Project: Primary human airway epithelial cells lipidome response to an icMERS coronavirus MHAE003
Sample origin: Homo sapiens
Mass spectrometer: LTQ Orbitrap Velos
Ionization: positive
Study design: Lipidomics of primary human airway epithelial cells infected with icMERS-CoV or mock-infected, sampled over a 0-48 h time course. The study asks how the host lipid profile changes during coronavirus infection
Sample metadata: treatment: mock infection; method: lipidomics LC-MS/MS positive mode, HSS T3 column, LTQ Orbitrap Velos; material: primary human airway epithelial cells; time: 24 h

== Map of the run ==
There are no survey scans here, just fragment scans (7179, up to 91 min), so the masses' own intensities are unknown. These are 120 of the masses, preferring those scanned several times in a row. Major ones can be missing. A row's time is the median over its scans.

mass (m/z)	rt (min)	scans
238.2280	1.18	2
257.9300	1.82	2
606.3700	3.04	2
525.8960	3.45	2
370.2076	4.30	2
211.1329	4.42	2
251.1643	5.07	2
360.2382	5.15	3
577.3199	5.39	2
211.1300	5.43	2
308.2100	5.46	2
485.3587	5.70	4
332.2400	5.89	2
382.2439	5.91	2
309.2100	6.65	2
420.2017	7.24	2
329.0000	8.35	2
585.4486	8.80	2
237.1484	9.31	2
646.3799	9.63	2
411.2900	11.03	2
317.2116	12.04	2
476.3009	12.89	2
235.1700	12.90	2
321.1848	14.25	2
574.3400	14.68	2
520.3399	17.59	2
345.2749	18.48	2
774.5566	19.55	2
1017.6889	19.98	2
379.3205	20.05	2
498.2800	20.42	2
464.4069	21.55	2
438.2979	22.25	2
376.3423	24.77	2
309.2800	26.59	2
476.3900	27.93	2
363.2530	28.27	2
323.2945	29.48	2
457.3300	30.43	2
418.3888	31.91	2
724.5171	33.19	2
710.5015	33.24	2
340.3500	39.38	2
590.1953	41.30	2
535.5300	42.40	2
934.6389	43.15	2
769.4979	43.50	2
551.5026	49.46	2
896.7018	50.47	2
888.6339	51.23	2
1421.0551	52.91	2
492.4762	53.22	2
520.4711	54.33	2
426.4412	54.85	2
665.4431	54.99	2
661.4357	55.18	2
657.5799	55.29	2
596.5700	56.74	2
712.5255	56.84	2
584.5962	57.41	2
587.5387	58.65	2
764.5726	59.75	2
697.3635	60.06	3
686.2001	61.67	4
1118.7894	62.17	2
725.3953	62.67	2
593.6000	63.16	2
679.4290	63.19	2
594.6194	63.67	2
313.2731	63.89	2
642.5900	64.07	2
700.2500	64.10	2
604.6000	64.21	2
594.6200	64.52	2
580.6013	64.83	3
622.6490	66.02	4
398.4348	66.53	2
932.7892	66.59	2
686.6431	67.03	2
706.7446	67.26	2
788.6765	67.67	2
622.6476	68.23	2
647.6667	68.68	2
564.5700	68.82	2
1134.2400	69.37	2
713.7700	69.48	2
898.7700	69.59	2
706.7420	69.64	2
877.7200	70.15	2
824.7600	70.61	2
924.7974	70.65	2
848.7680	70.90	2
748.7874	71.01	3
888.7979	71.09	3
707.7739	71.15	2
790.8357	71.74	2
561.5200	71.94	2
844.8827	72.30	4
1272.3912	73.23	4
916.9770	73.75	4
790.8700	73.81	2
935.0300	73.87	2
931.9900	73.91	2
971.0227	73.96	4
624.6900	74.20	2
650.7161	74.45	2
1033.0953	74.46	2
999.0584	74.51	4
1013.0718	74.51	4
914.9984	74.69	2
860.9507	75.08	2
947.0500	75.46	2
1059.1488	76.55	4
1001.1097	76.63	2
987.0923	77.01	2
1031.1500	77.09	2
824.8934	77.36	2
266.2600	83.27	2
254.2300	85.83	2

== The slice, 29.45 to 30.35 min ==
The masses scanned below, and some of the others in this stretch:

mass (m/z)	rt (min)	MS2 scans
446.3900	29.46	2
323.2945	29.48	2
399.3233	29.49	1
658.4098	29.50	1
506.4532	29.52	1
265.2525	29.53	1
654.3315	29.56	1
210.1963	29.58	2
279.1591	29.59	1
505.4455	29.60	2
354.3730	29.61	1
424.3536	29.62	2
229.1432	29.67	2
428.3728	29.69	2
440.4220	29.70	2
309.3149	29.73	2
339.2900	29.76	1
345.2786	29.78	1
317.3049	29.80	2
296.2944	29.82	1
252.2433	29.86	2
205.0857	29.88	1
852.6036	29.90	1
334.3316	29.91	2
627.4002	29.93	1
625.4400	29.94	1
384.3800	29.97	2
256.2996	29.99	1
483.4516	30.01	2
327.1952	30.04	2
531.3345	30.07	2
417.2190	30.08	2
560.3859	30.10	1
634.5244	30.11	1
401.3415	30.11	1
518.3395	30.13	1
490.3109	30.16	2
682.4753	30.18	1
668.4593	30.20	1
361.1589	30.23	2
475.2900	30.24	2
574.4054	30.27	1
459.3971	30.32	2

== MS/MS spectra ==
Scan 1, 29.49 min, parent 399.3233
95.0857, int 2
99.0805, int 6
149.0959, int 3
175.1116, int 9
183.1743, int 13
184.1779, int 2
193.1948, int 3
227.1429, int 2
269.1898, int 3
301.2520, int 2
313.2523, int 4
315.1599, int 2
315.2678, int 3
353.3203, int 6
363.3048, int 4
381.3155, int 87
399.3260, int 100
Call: Tentative composition C27H43O2+.
Annotated peaks: m/z 399.3260 C27H43O2+ precursor; m/z 381.3155 C27H41O+ (loss of H2O); m/z 363.3048 C27H39+ (loss of 2 H2O); m/z 353.3203 C26H41+ (loss of CH2O2); m/z 313.2523 C22H33O+ (loss of C5H10O); m/z 183.1743 C12H23O+; m/z 175.1116 C12H15O+; m/z 99.0805 C6H11O+

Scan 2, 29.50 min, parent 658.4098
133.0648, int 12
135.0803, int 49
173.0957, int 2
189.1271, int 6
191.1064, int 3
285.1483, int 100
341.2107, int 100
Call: Ion C41H56NO6+, likely [M+NH4]+ of C41H52O6; structure open. Class: Benzene and substituted derivatives.
Candidates for C41H52O6 [M+NH4]+, with the chance of each: CC(C)(C)c1ccc(OCC(O)COc2ccc(C(C)(C)c3ccc(OCC(O)COc4ccc(C(C)(C)C)cc4)cc3)cc2)cc1 (in silico) 22%; none of these 78%
Annotated peaks: m/z 341.2107 C22H29O3+; m/z 285.1483 C18H21O3+; m/z 189.1271 C13H17O+; m/z 135.0803 C9H11O+; m/z 133.0648 C9H9O+

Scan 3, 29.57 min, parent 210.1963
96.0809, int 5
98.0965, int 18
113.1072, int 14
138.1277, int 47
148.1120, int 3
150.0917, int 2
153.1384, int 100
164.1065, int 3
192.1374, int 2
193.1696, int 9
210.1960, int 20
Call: Ion C12H24N3+, likely [M+H]+ of C12H23N3; structure open.
Annotated peaks: m/z 210.1960 C12H24N3+ precursor; m/z 193.1696 C12H21N2+ (loss of NH3); m/z 153.1384 C9H17N2+ (loss of C3H7N); m/z 138.1277 C9H16N+ (loss of C3H8N2); m/z 113.1072 C6H13N2+ (loss of C6H11N); m/z 98.0965 C6H12N+; m/z 96.0809 C6H10N+

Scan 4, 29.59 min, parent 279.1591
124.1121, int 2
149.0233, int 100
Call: [M+H]+ of C16H22O4; a weak lead is Dibutyl phthalate, CCCCOC(=O)c1ccccc1C(=O)OCCCC or something close to it. Class: Benzene and substituted derivatives.
Annotated peaks: m/z 149.0233 C8H5O3+

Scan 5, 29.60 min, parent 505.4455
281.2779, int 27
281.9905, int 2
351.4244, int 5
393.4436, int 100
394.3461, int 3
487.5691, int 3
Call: Tentative formulas, best first: C29H61O6+, score 0.42. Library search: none.

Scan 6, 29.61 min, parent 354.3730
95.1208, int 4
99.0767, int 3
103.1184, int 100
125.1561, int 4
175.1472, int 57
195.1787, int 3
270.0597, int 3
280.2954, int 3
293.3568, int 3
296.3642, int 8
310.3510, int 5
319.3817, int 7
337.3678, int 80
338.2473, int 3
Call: Tentative composition C23H48NO+. This scan alone may not settle the call.

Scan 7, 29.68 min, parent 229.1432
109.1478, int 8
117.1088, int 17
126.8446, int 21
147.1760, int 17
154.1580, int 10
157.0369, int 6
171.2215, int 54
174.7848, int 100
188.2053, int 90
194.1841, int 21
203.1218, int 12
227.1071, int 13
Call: Tentative composition C12H21O4+. This scan alone may not settle the call. Some main peaks are unassigned, so the spectrum may be mixed.

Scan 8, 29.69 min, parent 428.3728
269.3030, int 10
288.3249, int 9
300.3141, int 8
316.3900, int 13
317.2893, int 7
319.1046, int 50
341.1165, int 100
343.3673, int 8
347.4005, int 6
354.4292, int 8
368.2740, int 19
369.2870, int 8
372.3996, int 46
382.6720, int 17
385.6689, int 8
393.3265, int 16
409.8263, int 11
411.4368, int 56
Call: Tentative composition C25H50NO4+. Some main peaks are unassigned, so the spectrum may be mixed.

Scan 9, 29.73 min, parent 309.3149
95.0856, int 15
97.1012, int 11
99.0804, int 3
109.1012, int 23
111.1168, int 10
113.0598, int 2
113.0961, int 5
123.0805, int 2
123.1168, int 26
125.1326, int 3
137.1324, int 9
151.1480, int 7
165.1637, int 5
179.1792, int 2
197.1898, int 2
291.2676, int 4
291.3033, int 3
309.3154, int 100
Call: The ion is C21H41O+.
Annotated peaks: m/z 309.3154 C21H41O+ precursor; m/z 291.3033 C21H39+ (loss of H2O); m/z 197.1898 C13H25O+; m/z 179.1792 C13H23+; m/z 165.1637 C12H21+; m/z 151.1480 C11H19+; m/z 137.1324 C10H17+; m/z 125.1326 C9H17+; m/z 123.1168 C9H15+; m/z 113.0961 C7H13O+; m/z 111.1168 C8H15+; m/z 109.1012 C8H13+; m/z 99.0804 C6H11O+; m/z 97.1012 C7H13+; m/z 95.0856 C7H11+

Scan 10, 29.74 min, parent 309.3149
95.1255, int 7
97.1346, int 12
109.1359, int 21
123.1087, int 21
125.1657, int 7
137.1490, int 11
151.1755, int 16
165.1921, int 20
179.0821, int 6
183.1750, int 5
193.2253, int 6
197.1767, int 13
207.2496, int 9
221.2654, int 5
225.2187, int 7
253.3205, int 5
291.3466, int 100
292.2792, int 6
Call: The ion is C21H41O+. This scan alone may not settle the call. Some main peaks are unassigned, so the spectrum may be mixed.

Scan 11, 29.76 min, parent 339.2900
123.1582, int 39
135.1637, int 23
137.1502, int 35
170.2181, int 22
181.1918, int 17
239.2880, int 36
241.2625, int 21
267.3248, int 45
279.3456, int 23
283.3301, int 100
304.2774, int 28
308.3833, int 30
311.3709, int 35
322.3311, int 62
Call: Tentative composition C21H39O3+. This scan alone may not settle the call. Some main peaks are unassigned, so the spectrum may be mixed.

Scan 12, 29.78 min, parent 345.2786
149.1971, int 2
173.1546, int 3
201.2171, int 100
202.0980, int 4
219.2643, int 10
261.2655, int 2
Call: The ion is C23H37O2+. This scan alone may not settle the call. Some main peaks are unassigned, so the spectrum may be mixed.

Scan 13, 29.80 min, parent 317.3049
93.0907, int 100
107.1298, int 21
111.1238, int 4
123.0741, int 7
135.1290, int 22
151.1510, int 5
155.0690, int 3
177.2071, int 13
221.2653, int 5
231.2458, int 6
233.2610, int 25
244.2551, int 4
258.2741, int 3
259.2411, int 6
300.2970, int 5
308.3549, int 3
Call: Tentative composition C19H41O3+. This scan alone may not settle the call. Some main peaks are unassigned, so the spectrum may be mixed.

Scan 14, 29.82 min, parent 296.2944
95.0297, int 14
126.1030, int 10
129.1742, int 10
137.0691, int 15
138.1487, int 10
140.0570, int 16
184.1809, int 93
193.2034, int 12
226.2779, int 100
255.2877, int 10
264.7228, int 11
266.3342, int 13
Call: Tentative composition C19H38NO+. This scan alone may not settle the call. Some main peaks are unassigned, so the spectrum may be mixed.

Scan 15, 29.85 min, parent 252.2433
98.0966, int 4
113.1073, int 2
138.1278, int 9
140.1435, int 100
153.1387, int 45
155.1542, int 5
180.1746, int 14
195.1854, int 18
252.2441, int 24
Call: Ion C15H30N3+, likely [M+H]+ of C15H29N3; structure open.
Annotated peaks: m/z 252.2441 C15H30N3+ precursor; m/z 195.1854 C12H23N2+ (loss of C3H7N); m/z 180.1746 C12H22N+ (loss of C3H8N2); m/z 155.1542 C9H19N2+ (loss of C6H11N); m/z 153.1387 C9H17N2+ (loss of C6H13N); m/z 140.1435 C9H18N+; m/z 138.1278 C9H16N+; m/z 98.0966 C6H12N+

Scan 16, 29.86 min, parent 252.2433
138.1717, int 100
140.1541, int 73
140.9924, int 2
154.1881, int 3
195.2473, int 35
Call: The ion is C15H30N3+. This scan alone may not settle the call. Some main peaks are unassigned, so the spectrum may be mixed.

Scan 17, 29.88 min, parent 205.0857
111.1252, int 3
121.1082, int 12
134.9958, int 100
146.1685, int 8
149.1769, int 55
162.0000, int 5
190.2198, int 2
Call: The ion is C12H13O3+. This scan alone may not settle the call. Some main peaks are unassigned, so the spectrum may be mixed.

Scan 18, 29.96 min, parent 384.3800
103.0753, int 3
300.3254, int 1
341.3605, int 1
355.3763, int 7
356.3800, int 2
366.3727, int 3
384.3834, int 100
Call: Tentative composition C24H50NO2+.

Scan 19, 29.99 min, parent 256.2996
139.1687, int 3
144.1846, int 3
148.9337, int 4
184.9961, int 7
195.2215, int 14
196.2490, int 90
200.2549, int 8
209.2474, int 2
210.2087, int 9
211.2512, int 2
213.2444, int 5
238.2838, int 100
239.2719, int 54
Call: Tentative composition C17H38N+. Some main peaks are unassigned, so the spectrum may be mixed.

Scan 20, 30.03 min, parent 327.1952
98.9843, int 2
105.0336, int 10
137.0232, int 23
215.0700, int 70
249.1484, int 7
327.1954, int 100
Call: C21H26O3, seen as [M+H]+; assigned to Octabenzone, CCCCCCCCOc1ccc(C(=O)c2ccccc2)c(O)c1. Class: Benzene and substituted derivatives.
Candidates for C21H26O3 [M+H]+, with the chance of each: Octabenzone, CCCCCCCCOc1ccc(C(=O)c2ccccc2)c(O)c1 94%; none of these 6%
Annotated peaks: m/z 327.1954 C21H27O3+ precursor; m/z 249.1484 C15H21O3+ (loss of C6H6); m/z 215.0700 C13H11O3+ (piece *Oc1ccc(C(=O)c2ccccc2)c(O)c1); m/z 137.0232 C7H5O3+; m/z 105.0336 C7H5O+ benzoyl

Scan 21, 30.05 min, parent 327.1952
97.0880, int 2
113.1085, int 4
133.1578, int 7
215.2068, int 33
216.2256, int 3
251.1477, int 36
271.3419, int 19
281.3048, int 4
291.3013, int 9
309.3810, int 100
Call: The ion is C21H27O3+. This scan alone may not settle the call.

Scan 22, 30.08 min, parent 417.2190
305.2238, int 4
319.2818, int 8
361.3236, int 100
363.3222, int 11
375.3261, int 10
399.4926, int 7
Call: Tentative composition C23H33N2O3S+. Some main peaks are unassigned, so the spectrum may be mixed.

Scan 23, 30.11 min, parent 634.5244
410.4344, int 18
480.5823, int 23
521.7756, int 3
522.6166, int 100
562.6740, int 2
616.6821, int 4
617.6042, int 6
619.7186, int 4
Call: Likely inorganic or metal-containing ion. This scan alone may not settle the call.

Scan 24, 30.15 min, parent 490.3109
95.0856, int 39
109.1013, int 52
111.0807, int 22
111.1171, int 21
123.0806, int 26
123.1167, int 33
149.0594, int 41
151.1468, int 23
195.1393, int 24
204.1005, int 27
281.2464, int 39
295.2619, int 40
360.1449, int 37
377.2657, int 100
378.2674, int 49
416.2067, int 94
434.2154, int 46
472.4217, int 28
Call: Small ions: 123.1167 C9H15+, 111.1171 C8H15+, 109.1013 C8H13+, 95.0856 C7H11+. Formula: undetermined. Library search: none.

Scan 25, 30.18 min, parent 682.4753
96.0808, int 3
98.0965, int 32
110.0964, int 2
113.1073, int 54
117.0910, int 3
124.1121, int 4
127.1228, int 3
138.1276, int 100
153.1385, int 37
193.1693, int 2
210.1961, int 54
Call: Small ions: 153.1385 C9H17N2+, 138.1276 C9H16N+, 113.1073 C6H13N2+, 98.0965 C6H12N+. Formula: undetermined. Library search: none.

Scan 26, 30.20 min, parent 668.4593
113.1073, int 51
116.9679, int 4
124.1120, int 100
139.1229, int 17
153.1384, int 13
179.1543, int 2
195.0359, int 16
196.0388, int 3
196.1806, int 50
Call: Small ions: 153.1384 C9H17N2+, 139.1229 C8H15N2+, 124.1120 C8H14N+, 113.1073 C6H13N2+. Tentative formulas, best first: C34H62N5O8+, score 0.12. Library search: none.

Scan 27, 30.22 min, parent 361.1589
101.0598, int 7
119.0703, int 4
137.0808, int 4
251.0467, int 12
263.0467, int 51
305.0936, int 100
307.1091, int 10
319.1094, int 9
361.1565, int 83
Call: Tentative formulas, best first: C19H25N2O3S+, score 0.14. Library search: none.

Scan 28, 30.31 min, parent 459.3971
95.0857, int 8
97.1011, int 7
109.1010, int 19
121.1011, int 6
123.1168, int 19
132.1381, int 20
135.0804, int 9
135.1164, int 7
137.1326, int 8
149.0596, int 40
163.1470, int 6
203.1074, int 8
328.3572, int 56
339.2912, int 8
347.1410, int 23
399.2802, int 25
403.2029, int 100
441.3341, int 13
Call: Small ions: 137.1326 C10H17+, 135.1164 C10H15+, 132.1381 C7H18NO+, 123.1168 C9H15+, 121.1011 C9H13+, 109.1010 C8H13+, 97.1011 C7H13+, 95.0857 C7H11+. Formula: undetermined. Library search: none.

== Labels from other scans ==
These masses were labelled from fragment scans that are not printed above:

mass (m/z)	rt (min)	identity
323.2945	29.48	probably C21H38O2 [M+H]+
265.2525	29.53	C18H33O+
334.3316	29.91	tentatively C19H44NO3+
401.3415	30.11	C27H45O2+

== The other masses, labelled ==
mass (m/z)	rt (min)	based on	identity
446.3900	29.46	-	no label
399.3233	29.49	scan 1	tentatively C27H43O2+
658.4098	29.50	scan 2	probably C41H52O6 [M+NH4]+
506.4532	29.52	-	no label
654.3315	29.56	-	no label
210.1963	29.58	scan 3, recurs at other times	probably C12H23N3 [M+H]+ (perhaps background, or a peak's tail)
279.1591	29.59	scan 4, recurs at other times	tentatively Dibutyl phthalate or an isomer, C16H22O4 [M+H]+, usually a lab contaminant (perhaps background, or a peak's tail)
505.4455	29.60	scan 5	no label
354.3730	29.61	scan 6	tentatively C23H48NO+
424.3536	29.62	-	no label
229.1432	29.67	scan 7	tentatively C12H21O4+ (the spectrum may be mixed)
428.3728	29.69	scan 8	tentatively C25H50NO4+ (the spectrum may be mixed)
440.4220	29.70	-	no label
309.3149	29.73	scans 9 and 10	C21H41O+
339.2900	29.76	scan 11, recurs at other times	tentatively C21H39O3+ (the spectrum may be mixed) (perhaps background, or a peak's tail)
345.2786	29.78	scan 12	probably C23H37O2+ (the spectrum may be mixed)
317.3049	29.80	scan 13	tentatively C19H41O3+ (the spectrum may be mixed)
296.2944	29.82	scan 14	tentatively C19H38NO+ (the spectrum may be mixed)
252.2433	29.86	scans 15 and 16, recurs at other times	probably C15H29N3 [M+H]+ (perhaps background, or a peak's tail)
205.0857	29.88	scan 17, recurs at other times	probably C12H13O3+ (the spectrum may be mixed) (perhaps background, or a peak's tail)
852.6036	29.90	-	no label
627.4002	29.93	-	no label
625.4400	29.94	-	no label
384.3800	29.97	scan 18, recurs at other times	tentatively C24H50NO2+ (perhaps background, or a peak's tail)
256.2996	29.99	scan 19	tentatively C17H38N+ (the spectrum may be mixed)
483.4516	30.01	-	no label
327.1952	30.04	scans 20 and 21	Octabenzone, C21H26O3 [M+H]+, usually a lab contaminant
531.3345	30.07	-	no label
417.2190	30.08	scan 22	tentatively C23H33N2O3S+ (the spectrum may be mixed)
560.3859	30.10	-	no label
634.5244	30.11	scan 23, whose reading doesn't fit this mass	no label
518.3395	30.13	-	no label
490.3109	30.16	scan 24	no label
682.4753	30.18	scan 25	no label
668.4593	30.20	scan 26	no label
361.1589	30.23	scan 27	no label
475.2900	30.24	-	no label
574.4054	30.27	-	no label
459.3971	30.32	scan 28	no label